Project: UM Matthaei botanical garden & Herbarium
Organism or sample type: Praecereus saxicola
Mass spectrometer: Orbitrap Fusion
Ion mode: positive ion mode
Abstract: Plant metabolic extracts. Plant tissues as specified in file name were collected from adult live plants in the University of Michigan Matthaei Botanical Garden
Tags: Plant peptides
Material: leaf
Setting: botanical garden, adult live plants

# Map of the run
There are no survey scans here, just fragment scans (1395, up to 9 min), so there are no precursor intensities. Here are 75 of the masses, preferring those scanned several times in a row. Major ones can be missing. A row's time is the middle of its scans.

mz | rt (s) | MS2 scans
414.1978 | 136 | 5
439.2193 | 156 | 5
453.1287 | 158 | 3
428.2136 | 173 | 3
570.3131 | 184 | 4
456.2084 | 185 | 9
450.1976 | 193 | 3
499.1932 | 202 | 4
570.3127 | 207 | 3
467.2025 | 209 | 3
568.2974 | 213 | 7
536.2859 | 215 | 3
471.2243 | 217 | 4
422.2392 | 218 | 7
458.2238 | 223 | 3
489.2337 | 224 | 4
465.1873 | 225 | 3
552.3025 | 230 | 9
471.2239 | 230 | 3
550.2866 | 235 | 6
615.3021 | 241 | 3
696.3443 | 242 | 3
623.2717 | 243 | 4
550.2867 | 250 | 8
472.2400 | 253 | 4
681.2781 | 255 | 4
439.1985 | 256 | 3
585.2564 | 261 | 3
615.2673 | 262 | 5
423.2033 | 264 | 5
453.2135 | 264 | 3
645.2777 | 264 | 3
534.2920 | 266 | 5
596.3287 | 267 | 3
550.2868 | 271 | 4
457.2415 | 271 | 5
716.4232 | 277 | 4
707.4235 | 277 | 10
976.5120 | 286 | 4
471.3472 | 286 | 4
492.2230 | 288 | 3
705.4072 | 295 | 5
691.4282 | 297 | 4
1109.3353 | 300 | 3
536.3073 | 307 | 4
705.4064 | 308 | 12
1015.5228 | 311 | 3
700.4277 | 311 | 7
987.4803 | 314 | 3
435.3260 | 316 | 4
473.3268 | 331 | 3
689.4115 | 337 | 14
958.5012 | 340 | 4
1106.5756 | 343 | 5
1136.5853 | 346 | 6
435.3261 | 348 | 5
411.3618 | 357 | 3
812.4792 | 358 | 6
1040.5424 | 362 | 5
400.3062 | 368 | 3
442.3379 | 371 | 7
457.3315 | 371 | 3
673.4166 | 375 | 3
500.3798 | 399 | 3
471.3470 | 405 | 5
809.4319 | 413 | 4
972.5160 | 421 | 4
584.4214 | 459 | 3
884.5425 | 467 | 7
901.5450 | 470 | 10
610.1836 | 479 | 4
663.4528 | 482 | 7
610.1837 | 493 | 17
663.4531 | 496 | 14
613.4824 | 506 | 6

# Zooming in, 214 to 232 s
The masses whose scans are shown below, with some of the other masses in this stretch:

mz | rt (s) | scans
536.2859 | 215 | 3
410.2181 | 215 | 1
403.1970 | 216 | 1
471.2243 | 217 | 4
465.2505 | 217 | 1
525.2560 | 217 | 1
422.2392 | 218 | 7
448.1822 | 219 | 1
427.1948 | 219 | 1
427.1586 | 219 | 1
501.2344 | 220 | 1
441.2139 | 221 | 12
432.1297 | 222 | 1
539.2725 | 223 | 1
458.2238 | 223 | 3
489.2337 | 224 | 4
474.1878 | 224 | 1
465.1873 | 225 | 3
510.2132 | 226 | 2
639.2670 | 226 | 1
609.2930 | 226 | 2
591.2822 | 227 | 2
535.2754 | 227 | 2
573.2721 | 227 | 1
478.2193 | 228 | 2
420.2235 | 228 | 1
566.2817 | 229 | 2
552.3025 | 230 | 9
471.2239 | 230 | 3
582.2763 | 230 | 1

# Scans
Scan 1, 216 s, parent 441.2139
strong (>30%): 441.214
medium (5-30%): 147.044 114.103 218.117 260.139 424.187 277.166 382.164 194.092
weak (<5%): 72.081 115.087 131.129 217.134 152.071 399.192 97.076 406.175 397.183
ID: Best ion formula, uncertain: C23H29N4O5+.
Peak formulas, by exact mass:
- 441.214 precursor
- 424.187 C23H26N3O5+ (loss of NH3)
- 399.192 C22H27N2O5+ (loss of CH2N2)
- 382.164 C22H24NO5+ (loss of CH5N3)
- 277.166 C14H21N4O2+ (loss of C9H8O3)
- 260.139 C14H18N3O2+ (loss of C9H11NO3)
- 218.117 C13H16NO2+
- 217.134 C13H17N2O+
- 194.092 C9H12N3O2+
- 152.071 C8H10NO2+
- 147.044 C9H7O2+
- 131.129 C5H15N4+
- 115.087 C5H11N2O+
- 114.103 C5H12N3+
- 72.081 C4H10N+

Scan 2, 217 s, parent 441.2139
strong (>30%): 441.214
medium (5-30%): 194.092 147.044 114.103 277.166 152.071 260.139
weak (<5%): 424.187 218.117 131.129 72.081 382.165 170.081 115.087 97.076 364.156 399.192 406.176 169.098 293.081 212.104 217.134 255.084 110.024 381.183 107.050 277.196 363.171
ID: Best ion formula, uncertain: C23H29N4O5+.
Peak formulas, by exact mass:
- 441.214 precursor
- 424.187 C23H26N3O5+ (loss of NH3)
- 406.176 C23H24N3O4+ (loss of H2O + NH3)
- 399.192 C22H27N2O5+ (loss of CH2N2)
- 382.165 C22H24NO5+ (loss of CH5N3)
- 293.081 C18H13O4+ (loss of C5H16N4O)
- 277.166 C14H21N4O2+ (loss of C9H8O3)
- 260.139 C14H18N3O2+ (loss of C9H11NO3)
- 218.117 C13H16NO2+
- 212.104 C9H14N3O3+
- 194.092 C9H12N3O2+
- 170.081 C8H12NO3+
- 169.098 C8H13N2O2+
- 152.071 C8H10NO2+
- 147.044 C9H7O2+
- 131.129 C5H15N4+
- 115.087 C5H11N2O+
- 114.103 C5H12N3+
- 97.076 C5H9N2+
- 72.081 C4H10N+

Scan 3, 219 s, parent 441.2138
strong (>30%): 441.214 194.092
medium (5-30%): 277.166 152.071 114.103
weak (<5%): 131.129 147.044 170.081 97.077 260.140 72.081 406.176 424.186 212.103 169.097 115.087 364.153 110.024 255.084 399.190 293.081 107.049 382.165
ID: Fragments with one fitting formula: 170.081 C8H12NO3+, 152.071 C8H10NO2+, 131.129 C5H15N4+, 114.103 C5H12N3+. Formula candidates: C23H29N4O5+ 0.34.

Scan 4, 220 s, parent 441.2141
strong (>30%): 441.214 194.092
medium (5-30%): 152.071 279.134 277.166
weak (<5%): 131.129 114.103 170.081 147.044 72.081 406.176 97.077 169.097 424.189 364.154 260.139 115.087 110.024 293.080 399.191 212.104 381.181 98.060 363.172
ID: Fragments with one fitting formula: 170.081 C8H12NO3+, 152.071 C8H10NO2+, 131.129 C5H15N4+, 114.103 C5H12N3+. Formula candidates: C23H29N4O5+ 0.20.

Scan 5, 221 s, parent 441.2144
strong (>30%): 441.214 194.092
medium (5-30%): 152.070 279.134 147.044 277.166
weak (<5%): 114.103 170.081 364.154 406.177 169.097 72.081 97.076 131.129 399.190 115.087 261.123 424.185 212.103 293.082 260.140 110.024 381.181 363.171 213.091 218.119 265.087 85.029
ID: Fragments with one fitting formula: 170.081 C8H12NO3+, 169.097 C8H13N2O2+, 152.070 C8H10NO2+, 131.129 C5H15N4+, 114.103 C5H12N3+, 97.076 C5H9N2+. Formula candidates: C23H29N4O5+ 0.17.

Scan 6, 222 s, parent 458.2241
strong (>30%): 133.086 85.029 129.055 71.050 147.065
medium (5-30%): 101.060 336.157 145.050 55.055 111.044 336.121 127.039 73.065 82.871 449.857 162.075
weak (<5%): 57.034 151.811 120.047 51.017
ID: Ion C18H36NO12+, likely [M+NH4]+ of C18H32O12; structure open.
Peak formulas, by exact mass:
- 162.075 C6H12NO4+
- 147.065 C6H11O4+
- 145.050 C6H9O4+
- 133.086 C6H13O3+
- 129.055 C6H9O3+
- 127.039 C6H7O3+
- 111.044 C6H7O2+
- 101.060 C5H9O2+
- 85.029 C4H5O2+
- 73.065 C4H9O+
- 71.050 C4H7O+
- 57.034 C3H5O+
- 55.055 C4H7+

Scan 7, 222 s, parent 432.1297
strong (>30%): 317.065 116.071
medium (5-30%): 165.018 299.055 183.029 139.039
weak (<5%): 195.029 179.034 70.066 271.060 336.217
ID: Fragments with one fitting formula: 165.018 C8H5O4+, 139.039 C7H7O3+, 116.071 C5H10NO2+. Formula candidates: C21H22NO9+ 0.40.

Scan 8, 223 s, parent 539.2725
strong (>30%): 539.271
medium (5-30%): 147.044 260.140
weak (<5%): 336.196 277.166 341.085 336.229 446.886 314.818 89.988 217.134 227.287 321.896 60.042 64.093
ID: Formula candidates: C28H40N2NaO7+ 0.11.

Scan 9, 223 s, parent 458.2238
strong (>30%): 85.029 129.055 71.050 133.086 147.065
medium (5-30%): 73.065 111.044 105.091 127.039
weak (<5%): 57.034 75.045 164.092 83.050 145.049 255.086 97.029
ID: Ion C18H36NO12+, likely [M+NH4]+ of C18H32O12; structure open.
Peak formulas, by exact mass:
- 164.092 C6H14NO4+
- 147.065 C6H11O4+
- 133.086 C6H13O3+
- 129.055 C6H9O3+
- 127.039 C6H7O3+
- 111.044 C6H7O2+
- 105.091 C5H13O2+
- 85.029 C4H5O2+
- 83.050 C5H7O+
- 75.045 C3H7O2+
- 73.065 C4H9O+
- 71.050 C4H7O+
- 57.034 C3H5O+

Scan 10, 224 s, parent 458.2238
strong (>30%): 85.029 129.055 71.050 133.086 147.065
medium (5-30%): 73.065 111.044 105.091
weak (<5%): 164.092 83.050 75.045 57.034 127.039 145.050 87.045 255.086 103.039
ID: Ion C18H36NO12+, likely [M+NH4]+ of C18H32O12; structure open.
Peak formulas, by exact mass:
- 164.092 C6H14NO4+
- 147.065 C6H11O4+
- 133.086 C6H13O3+
- 129.055 C6H9O3+
- 127.039 C6H7O3+
- 111.044 C6H7O2+
- 105.091 C5H13O2+
- 85.029 C4H5O2+
- 83.050 C5H7O+
- 75.045 C3H7O2+
- 73.065 C4H9O+
- 71.050 C4H7O+
- 57.034 C3H5O+

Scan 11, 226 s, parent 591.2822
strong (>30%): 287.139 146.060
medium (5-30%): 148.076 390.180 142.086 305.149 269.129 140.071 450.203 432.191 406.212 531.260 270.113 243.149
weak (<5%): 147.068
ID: Fragments with one fitting formula: 142.086 C7H12NO2+, 140.071 C7H10NO2+.

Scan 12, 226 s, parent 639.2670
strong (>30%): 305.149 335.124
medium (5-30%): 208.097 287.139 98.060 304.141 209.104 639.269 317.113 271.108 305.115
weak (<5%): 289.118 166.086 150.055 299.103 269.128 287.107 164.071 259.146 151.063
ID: Best formula C35H37F3N2O6 as [M+H]+; not identified further.
Peak formulas, by exact mass:
- 639.269 precursor
- 305.149 C16H21N2O4+
- 304.141 C16H20N2O4+•
- 289.118 C15H17N2O4+
- 287.139 C16H19N2O3+
- 209.104 C11H15NO3+•
- 208.097 C11H14NO3+
- 98.060 C5H8NO+

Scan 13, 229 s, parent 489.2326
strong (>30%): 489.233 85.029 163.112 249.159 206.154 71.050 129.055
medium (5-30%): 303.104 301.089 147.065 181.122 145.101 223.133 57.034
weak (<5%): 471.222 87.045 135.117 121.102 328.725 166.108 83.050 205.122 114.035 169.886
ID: Fragments with one fitting formula: 163.112 C11H15O+, 147.065 C6H11O4+, 145.101 C11H13+, 129.055 C6H9O3+.

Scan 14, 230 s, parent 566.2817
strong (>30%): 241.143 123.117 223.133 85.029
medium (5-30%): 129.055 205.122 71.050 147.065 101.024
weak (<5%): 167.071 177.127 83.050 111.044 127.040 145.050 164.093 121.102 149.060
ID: Ion C25H44NO13+, likely [M+NH4]+ of C25H40O13; structure open. A better scan would help confirm this.
Peak formulas, by exact mass:
- 241.143 C13H21O4+
- 223.133 C13H19O3+
- 205.122 C13H17O2+
- 177.127 C12H17O+
- 167.071 C9H11O3+
- 147.065 C6H11O4+
- 129.055 C6H9O3+
- 123.117 C9H15+
- 101.024 C4H5O3+
- 85.029 C4H5O2+
- 83.050 C5H7O+
- 71.050 C4H7O+

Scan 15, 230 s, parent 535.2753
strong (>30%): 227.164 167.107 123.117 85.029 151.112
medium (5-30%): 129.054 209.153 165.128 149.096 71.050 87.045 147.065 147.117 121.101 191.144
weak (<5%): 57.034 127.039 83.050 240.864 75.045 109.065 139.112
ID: Best ion formula, uncertain: C25H43O12+.
Ranked candidates for C25H42O12 [M+H]+:
- 7,8-Dihydrovomifoliol 9-[rhamnosyl-(1->6)-glucoside], CC1=CC(=O)CC(C)(C)C1(O)CCC(C)OC1OC(COC2OC(C)C(O)C(O)C2O)C(O)C(O)C1O, p=0.09
- CC1=CC(=O)C(O)C(C)(C)C1CCC(C)OC1OC(COC2OC(C)C(O)C(O)C2O)C(O)C(O)C1O, p=0.05
- something else, p=0.86
Peak formulas, by exact mass:
- 227.164 C13H23O3+
- 209.153 C13H21O2+
- 191.144 C13H19O+
- 167.107 C10H15O2+
- 165.128 C11H17O+
- 151.112 C10H15O+
- 149.096 C10H13O+
- 147.117 C11H15+
- 147.065 C6H11O4+
- 129.054 C6H9O3+
- 123.117 C9H15+
- 121.101 C9H13+
- 87.045 C4H7O2+
- 85.029 C4H5O2+
- 71.050 C4H7O+
- 57.034 C3H5O+

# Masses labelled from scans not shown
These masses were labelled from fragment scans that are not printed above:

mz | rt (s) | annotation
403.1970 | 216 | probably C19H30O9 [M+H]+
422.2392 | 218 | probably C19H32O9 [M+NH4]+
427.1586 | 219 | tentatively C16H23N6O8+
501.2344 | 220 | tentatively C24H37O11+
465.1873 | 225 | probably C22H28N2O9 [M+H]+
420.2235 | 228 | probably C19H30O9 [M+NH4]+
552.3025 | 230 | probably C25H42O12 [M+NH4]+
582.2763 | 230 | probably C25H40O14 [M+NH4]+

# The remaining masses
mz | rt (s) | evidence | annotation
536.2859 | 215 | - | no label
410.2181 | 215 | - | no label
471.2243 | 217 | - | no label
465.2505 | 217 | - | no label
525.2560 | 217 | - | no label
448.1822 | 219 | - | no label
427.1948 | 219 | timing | probably [M+Na]+ of the molecule that gives 422.2392 (C19H32O9)
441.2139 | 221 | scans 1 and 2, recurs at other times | tentatively C23H29N4O5+ (perhaps background, or a peak's tail)
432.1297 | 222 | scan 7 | no label
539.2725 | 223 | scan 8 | no label
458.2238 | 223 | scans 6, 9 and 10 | probably C18H32O12 [M+NH4]+
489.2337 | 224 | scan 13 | no label
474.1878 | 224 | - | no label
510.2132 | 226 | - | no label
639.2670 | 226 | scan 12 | probably C35H37F3N2O6 [M+H]+
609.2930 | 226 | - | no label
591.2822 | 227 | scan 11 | no label
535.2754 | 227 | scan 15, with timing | probably [M+H]+ of the molecule that gives 552.3025 (C25H42O12)
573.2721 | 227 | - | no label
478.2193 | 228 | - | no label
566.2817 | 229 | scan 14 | probably C25H40O13 [M+NH4]+
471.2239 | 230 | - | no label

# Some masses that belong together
- At 218 s, 2 masses probably come from one molecule, C19H32O9: 422.2392 [M+NH4]+ and 427.1948 [M+Na]+.
- At 230 s, 2 masses probably come from one molecule, C25H42O12: 552.3025 [M+NH4]+ and 535.2754 [M+H]+.